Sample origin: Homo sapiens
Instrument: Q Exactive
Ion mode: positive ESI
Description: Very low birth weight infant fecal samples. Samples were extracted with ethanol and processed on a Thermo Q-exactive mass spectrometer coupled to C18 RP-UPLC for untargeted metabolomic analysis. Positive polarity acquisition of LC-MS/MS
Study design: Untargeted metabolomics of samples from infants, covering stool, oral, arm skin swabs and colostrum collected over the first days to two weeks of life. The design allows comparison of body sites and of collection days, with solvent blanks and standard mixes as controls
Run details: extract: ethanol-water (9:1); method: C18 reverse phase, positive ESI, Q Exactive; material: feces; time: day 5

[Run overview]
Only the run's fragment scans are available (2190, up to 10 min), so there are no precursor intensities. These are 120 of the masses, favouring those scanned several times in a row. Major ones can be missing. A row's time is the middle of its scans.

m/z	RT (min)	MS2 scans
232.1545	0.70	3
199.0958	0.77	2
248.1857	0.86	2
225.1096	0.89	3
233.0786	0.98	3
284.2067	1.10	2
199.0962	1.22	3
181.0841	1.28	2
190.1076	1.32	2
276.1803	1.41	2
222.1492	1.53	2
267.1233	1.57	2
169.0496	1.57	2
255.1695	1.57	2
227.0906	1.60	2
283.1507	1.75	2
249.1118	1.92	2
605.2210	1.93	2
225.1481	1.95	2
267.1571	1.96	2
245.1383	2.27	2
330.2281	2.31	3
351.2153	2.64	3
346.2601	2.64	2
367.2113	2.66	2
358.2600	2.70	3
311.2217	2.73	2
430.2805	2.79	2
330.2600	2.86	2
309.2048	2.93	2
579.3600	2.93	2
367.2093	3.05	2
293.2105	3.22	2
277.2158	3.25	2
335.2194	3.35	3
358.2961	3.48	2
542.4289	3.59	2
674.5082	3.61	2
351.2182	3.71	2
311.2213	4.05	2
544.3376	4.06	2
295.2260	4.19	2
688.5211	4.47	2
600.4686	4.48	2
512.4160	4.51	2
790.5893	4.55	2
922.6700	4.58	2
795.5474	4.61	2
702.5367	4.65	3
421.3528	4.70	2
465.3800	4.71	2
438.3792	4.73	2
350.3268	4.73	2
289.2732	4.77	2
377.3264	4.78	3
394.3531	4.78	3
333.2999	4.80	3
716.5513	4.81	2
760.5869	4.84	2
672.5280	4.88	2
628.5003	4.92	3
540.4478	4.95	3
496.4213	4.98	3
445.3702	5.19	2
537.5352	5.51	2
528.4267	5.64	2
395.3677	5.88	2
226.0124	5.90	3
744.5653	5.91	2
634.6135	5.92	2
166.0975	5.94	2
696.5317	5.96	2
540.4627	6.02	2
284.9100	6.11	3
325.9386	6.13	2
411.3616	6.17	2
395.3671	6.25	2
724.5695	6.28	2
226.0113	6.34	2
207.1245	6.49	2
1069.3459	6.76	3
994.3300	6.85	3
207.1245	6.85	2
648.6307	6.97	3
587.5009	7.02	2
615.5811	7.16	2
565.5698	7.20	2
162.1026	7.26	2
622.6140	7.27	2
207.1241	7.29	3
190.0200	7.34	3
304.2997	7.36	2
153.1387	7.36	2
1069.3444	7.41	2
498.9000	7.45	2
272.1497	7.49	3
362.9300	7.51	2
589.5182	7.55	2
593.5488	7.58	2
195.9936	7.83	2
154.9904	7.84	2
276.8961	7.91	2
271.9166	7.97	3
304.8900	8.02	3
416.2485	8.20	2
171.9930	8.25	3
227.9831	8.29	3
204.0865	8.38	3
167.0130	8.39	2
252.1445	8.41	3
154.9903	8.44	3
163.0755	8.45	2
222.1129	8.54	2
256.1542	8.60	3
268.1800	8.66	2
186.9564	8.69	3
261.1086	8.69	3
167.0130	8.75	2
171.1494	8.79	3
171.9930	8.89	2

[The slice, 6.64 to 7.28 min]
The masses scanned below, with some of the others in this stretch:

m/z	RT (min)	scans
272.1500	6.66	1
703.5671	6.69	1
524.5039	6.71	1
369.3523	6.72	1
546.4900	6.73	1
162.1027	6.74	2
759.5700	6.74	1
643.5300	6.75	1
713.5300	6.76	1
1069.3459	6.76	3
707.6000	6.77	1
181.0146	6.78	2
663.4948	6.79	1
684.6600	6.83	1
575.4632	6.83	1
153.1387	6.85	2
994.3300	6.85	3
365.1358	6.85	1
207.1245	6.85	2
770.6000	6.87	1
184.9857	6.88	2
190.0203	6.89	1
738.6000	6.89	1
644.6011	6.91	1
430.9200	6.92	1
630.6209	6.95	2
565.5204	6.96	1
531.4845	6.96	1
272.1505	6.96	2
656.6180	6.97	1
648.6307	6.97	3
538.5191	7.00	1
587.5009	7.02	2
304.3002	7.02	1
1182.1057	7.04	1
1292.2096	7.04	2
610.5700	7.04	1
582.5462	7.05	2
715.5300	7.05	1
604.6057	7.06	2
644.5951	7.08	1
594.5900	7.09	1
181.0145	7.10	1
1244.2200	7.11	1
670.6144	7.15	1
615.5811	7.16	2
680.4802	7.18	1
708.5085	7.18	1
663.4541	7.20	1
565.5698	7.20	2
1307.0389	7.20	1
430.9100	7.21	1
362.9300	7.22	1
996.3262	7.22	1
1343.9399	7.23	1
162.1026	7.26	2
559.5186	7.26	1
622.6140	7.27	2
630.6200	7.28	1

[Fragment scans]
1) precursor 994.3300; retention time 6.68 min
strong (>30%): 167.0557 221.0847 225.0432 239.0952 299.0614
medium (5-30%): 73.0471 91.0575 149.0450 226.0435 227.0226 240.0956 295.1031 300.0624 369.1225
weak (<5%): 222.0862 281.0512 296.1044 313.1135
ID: Likely siloxane background ion.

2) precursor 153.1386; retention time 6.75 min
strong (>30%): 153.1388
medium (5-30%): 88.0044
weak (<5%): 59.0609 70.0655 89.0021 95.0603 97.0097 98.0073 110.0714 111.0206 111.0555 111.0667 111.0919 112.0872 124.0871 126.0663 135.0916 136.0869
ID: Ion formula probably C9H17N2+. A better scan would help confirm this.

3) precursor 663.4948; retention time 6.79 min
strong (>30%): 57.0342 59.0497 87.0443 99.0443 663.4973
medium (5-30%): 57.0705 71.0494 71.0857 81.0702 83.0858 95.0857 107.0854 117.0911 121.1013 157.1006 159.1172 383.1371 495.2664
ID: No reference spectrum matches. Ranked ion formulas (unconfirmed): C36H72O8P+, score 0.44; C38H67N2O7+, score 0.12. Fragments with one fitting formula: 159.1172 C12H15+, 157.1006 C12H13+, 121.1013 C9H13+, 107.0854 C8H11+, 95.0857 C7H11+, 87.0443 C4H7O2+, 83.0858 C6H11+, 81.0702 C6H9+, 71.0857 C5H11+, 59.0497 C3H7O+, 57.0705 C4H9+, 57.0342 C3H5O+.

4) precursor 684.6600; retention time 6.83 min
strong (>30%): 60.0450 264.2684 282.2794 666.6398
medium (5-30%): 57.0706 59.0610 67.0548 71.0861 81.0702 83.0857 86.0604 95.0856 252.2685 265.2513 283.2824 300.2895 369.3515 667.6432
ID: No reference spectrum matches. No confident formula. Fragments with one fitting formula: 95.0856 C7H11+, 86.0604 C4H8NO+, 83.0857 C6H11+, 81.0702 C6H9+, 71.0861 C5H11+, 67.0548 C5H7+, 60.0450 C2H6NO+, 59.0610 C2H7N2+, 57.0706 C4H9+.

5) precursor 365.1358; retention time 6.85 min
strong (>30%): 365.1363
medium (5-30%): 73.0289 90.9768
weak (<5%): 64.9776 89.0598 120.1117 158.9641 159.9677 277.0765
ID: Ion formula probably C20H22NaO5+. Another ion of the same compound would help confirm this.

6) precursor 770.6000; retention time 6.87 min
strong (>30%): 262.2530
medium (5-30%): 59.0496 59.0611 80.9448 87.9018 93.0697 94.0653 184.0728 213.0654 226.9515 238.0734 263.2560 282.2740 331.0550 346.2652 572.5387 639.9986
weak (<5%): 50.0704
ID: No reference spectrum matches. No confident formula. Fragments with one fitting formula: 94.0653 C6H8N+, 93.0697 C7H9+, 59.0611 C2H7N2+, 59.0496 C3H7O+.

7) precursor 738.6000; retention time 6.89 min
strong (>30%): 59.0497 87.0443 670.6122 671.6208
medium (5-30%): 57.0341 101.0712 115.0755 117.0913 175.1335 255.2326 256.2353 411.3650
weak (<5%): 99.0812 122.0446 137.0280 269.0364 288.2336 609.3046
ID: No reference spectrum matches. No confident formula. Fragments with one fitting formula: 101.0712 C4H9N2O+, 87.0443 C4H7O2+, 59.0497 C3H7O+, 57.0341 C3H5O+.

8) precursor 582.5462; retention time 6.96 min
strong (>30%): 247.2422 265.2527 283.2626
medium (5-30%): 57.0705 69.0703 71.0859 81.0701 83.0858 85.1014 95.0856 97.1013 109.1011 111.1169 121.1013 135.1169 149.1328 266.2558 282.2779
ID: Tentatively 7-[(Z)-icos-11-enoyl]oxyhexadecanoic acid, CCCCCCCCC=CCCCCCCCCCC(=O)OC(CCCCCCCCC)CCCCCC(=O)O or a related isomer (C36H68O4, [M+NH4]+). Likely class: Fatty Acyls.
Assigned peaks:
  m/z 283.2626 C18H35O2+
  m/z 282.2779 C18H36NO+
  m/z 265.2527 C18H33O+
  m/z 247.2422 C18H31+
  m/z 149.1328 C11H17+
  m/z 135.1169 C10H15+
  m/z 121.1013 C9H13+
  m/z 111.1169 C8H15+
  m/z 109.1011 C8H13+
  m/z 97.1013 C7H13+
  m/z 95.0856 C7H11+
  m/z 85.1014 C6H13+
  m/z 83.0858 C6H11+
  m/z 81.0701 C6H9+
  m/z 71.0859 C5H11+
  m/z 69.0703 C5H9+
  m/z 57.0705 C4H9+

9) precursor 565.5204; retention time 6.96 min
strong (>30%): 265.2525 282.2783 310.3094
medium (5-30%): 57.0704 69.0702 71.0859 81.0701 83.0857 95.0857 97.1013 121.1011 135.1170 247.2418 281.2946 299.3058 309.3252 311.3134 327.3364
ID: Ion formula probably C36H69O4+.

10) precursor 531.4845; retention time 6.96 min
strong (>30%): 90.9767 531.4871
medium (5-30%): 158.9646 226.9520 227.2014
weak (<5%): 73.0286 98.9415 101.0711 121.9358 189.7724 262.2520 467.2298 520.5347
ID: Ion formula probably C32H64N2NaO2+. Another ion of the same compound would help confirm this.

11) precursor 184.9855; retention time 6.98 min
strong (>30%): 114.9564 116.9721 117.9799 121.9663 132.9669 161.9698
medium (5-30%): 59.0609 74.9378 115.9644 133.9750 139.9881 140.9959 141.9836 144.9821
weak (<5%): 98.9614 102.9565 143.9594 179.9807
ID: Likely inorganic or metal-containing ion.

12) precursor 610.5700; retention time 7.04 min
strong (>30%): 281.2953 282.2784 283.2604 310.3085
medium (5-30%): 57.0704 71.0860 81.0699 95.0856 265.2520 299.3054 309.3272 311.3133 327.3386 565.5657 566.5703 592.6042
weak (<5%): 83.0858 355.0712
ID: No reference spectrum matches. No confident formula. Fragments with one fitting formula: 95.0856 C7H11+, 81.0699 C6H9+, 71.0860 C5H11+, 57.0704 C4H9+.

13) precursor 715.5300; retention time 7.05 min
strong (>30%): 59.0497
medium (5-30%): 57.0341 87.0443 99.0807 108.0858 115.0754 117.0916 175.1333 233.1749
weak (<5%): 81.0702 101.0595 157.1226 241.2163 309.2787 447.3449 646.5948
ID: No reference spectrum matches. Ranked ion formulas (unconfirmed): C47H71O5+, score 0.12. Fragments with one fitting formula: 117.0916 C6H13O2+, 87.0443 C4H7O2+, 59.0497 C3H7O+, 57.0341 C3H5O+.

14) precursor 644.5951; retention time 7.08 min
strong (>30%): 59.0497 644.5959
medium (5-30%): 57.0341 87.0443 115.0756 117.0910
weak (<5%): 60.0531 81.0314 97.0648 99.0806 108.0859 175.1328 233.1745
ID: Probably Cer 40:1;O2, C40H79NO3, as [M+Na]+. Another ion of the same compound would help confirm this.
Assigned peaks:
  m/z 644.5959 precursor
  m/z 175.1328 C9H19O3+
  m/z 117.0910 C6H13O2+
  m/z 115.0756 C6H11O2+
  m/z 99.0806 C6H11O+
  m/z 97.0648 C6H9O+
  m/z 87.0443 C4H7O2+
  m/z 81.0314 C3H6NaO+
  m/z 59.0497 C3H7O+
  m/z 57.0341 C3H5O+

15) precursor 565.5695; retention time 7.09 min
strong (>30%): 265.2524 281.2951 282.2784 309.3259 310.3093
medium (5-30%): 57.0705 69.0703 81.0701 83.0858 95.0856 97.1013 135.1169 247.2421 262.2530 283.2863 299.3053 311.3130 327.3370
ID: Tentatively N-[2-(hexadecanoylamino)ethyl]octadecanamide, CCCCCCCCCCCCCCCCCC(=O)NCCNC(=O)CCCCCCCCCCCCCCC or a related isomer (C36H72N2O2, [M+H]+).
Assigned peaks:
  m/z 327.3370 C20H43N2O+
  m/z 310.3093 C20H40NO+
  m/z 309.3259 C20H41N2+
  m/z 299.3053 C18H39N2O+
  m/z 282.2784 C18H36NO+
  m/z 281.2951 C18H37N2+
  m/z 265.2524 C18H33O+
  m/z 262.2530 C18H32N+
  m/z 247.2421 C18H31+
  m/z 135.1169 C10H15+
  m/z 97.1013 C7H13+
  m/z 95.0856 C7H11+
  m/z 83.0858 C6H11+
  m/z 81.0701 C6H9+
  m/z 69.0703 C5H9+
  m/z 57.0705 C4H9+

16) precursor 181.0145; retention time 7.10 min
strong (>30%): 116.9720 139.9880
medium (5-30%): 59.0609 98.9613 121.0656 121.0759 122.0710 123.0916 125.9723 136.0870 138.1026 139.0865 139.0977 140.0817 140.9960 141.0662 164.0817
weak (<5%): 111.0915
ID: Likely nickel adduct ion: NiC6H9N3+.

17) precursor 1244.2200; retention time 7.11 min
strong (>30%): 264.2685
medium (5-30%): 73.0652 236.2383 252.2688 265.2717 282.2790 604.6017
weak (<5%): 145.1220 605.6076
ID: Composition C80H159N2O6+; not identified further. Likely class: Sphingolipids.
Assigned peaks:
  m/z 282.2790 C18H36NO+
  m/z 264.2685 C18H34N+
  m/z 252.2688 C17H34N+
  m/z 236.2383 C16H30N+
  m/z 73.0652 C4H9O+

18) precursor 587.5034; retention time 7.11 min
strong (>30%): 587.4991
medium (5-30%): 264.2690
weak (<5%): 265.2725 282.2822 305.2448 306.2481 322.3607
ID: Elutes with scan 8, and the two masses fit one molecule, C36H68O4, as [M+NH4]+ there and [M+Na]+ here. The ion is then C36H68NaO4+.

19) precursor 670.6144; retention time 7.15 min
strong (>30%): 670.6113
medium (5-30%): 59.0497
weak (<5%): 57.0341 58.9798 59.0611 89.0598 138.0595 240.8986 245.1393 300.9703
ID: Probably Cer 42:2;O2, C42H81NO3, as [M+Na]+. Another ion of the same compound would help confirm this.
Assigned peaks:
  m/z 670.6113 precursor
  m/z 59.0497 C3H7O+
  m/z 57.0341 C3H5O+

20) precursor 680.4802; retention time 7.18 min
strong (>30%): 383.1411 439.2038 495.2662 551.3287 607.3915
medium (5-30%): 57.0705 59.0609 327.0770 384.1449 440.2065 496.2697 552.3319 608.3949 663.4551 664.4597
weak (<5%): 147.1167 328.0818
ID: [M+NH4]+ of C42H63O4P, probably Tris(2,4-di-tert-butylphenyl)phosphate, CC(C)(C)c1ccc(OP(=O)(Oc2ccc(C(C)(C)C)cc2C(C)(C)C)Oc2ccc(C(C)(C)C)cc2C(C)(C)C)c(C(C)(C)C)c1. Likely class: Organic phosphoric acids and derivatives.
Candidates for C42H63O4P [M+NH4]+, with the chance of each:
  Tris(2,4-di-tert-butylphenyl)phosphate, CC(C)(C)c1ccc(OP(=O)(Oc2ccc(C(C)(C)C)cc2C(C)(C)C)Oc2ccc(C(C)(C)C)cc2C(C)(C)C)c(C(C)(C)C)c1 (85%)
  not listed (15%)
Assigned peaks:
  m/z 663.4551 C42H64O4P+ loss of NH3
  m/z 607.3915 C38H56O4P+ loss of C4H11N
  m/z 551.3287 C34H48O4P+
  m/z 495.2662 C30H40O4P+
  m/z 439.2038 C26H32O4P+
  m/z 383.1411 C22H24O4P+
  m/z 327.0770 C18H16O4P+
  m/z 57.0705 C4H9+ (piece *C(C)(C)C)

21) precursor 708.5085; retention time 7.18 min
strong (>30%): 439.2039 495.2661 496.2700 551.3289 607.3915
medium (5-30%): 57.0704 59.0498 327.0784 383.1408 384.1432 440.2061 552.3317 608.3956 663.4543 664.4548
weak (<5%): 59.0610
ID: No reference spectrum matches. No confident formula. Neutral losses: C2H7N to 663.4543. Fragments with one fitting formula: 59.0498 C3H7O+, 57.0704 C4H9+.

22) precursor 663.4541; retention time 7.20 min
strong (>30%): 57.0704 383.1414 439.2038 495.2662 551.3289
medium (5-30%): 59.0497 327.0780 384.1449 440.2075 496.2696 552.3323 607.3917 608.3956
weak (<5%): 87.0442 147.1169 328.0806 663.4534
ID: Appears at about the same time as scan 20, and the two masses fit one molecule, C42H63O4P, as [M+NH4]+ there and [M+H]+ here. Level 2: Tris(2,4-di-tert-butylphenyl)phosphate | C42H63O4P | [M+H]+ | CC(C)(C)c1ccc(OP(=O)(Oc2ccc(C(C)(C)C)cc2C(C)(C)C)Oc2ccc(C(C)(C)C)cc2C(C)(C)C)c(C(C)(C)C)c1. Class: Organic acids and derivatives / Organic phosphoric acids and derivatives.
Assigned peaks:
  m/z 663.4534 precursor
  m/z 607.3917 C38H56O4P+ loss of C4H8
  m/z 551.3289 C34H48O4P+
  m/z 495.2662 C30H40O4P+
  m/z 439.2038 C26H32O4P+
  m/z 383.1414 C22H24O4P+
  m/z 327.0780 C18H16O4P+

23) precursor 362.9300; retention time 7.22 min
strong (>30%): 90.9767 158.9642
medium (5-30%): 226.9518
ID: Likely salt cluster ion.

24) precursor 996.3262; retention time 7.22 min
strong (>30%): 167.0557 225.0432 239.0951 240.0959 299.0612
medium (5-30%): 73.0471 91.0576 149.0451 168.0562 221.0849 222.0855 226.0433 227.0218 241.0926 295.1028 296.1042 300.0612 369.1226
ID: Likely siloxane background ion.

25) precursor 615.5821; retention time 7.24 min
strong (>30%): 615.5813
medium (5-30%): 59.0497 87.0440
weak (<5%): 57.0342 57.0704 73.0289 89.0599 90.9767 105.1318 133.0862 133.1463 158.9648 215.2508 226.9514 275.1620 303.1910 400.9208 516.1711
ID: Likely inorganic or metal-containing ion. A better scan would help confirm this.

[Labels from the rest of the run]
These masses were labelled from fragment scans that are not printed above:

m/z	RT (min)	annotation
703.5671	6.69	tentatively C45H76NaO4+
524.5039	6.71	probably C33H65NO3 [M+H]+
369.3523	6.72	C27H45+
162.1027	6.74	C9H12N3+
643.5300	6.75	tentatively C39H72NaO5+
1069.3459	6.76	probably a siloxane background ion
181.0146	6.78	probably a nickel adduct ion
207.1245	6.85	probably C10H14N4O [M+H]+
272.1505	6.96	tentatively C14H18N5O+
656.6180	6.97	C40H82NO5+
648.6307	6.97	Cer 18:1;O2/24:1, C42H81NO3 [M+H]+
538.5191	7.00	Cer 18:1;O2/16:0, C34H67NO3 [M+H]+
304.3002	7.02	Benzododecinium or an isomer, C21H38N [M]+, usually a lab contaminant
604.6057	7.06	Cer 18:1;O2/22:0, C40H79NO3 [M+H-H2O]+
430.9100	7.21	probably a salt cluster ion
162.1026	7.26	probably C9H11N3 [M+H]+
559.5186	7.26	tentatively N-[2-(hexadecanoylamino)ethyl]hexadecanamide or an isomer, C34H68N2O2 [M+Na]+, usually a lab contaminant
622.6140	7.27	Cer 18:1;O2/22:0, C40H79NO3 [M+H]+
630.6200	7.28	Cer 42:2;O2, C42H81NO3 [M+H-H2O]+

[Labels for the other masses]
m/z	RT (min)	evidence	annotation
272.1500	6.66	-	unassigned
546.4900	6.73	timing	probably [M+Na]+ of the molecule that gives 524.5039 (C33H65NO3)
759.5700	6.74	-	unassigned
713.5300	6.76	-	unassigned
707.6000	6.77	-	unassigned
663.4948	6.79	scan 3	unassigned
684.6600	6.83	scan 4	unassigned
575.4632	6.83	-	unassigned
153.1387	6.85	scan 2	tentatively C9H17N2+
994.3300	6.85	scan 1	probably a siloxane background ion
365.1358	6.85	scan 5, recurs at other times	tentatively C20H22NaO5+ (perhaps background, or a peak's tail)
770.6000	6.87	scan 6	unassigned
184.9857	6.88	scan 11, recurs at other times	probably an inorganic or metal-containing ion (perhaps background, or a peak's tail)
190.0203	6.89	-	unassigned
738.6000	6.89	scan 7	unassigned
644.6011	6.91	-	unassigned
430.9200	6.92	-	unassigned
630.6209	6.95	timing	probably [M+H-H2O]+ of the molecule that gives 648.6307 (Cer 18:1;O2/24:1)
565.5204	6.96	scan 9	tentatively C36H69O4+
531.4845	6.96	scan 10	tentatively C32H64N2NaO2+
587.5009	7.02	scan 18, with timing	probably [M+Na]+ of the molecule that gives 582.5462 (tentatively 7-[(Z)-icos-11-enoyl]oxyhexadecanoic acid or an isomer)
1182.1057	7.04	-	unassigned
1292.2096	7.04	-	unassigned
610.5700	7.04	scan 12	unassigned
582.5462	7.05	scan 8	tentatively 7-[(Z)-icos-11-enoyl]oxyhexadecanoic acid or an isomer, C36H68O4 [M+NH4]+
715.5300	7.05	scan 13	unassigned
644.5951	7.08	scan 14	likely Cer 40:1;O2, C40H79NO3 [M+Na]+
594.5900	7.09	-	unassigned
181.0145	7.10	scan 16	probably a nickel adduct ion
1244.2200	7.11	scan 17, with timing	probably [2M+H]+ of the molecule that gives 604.6057 (Cer 18:1;O2/22:0)
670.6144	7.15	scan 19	likely Cer 42:2;O2, C42H81NO3 [M+Na]+
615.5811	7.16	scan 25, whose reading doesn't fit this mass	unassigned
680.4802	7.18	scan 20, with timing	probably [M+NH4]+ of the molecule that gives 663.4541 (putatively Tris(2,4-di-tert-butylphenyl)phosphate), usually a lab contaminant
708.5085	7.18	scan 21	unassigned
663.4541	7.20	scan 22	putatively Tris(2,4-di-tert-butylphenyl)phosphate, C42H63O4P [M+H]+, usually a lab contaminant
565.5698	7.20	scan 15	tentatively N-[2-(hexadecanoylamino)ethyl]octadecanamide or an isomer, C36H72N2O2 [M+H]+, usually a lab contaminant
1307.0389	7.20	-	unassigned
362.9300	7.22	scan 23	probably a salt cluster ion
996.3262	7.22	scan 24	probably a siloxane background ion
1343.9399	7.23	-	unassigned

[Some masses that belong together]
- At 6.71 min, 2 masses probably come from one molecule, C33H65NO3: 524.5039 [M+H]+ and 546.4900 [M+Na]+.
- At 6.97 min, 2 masses probably come from one molecule, Cer 18:1;O2/24:1 (C42H81NO3): 648.6307 [M+H]+ and 630.6209 [M+H-H2O]+.
- At 7.05 min, 2 masses probably come from one molecule, tentatively 7-[(Z)-icos-11-enoyl]oxyhexadecanoic acid or an isomer (C36H68O4): 582.5462 [M+NH4]+ and 587.5009 [M+Na]+.
- At 7.06 min, 2 masses probably come from one molecule, Cer 18:1;O2/22:0 (C40H79NO3): 604.6057 [M+H-H2O]+ and 1244.2200 [2M+H]+.
- At 7.20 min, 2 masses probably come from one molecule, putatively Tris(2,4-di-tert-butylphenyl)phosphate (C42H63O4P), usually a lab contaminant: 663.4541 [M+H]+ and 680.4802 [M+NH4]+.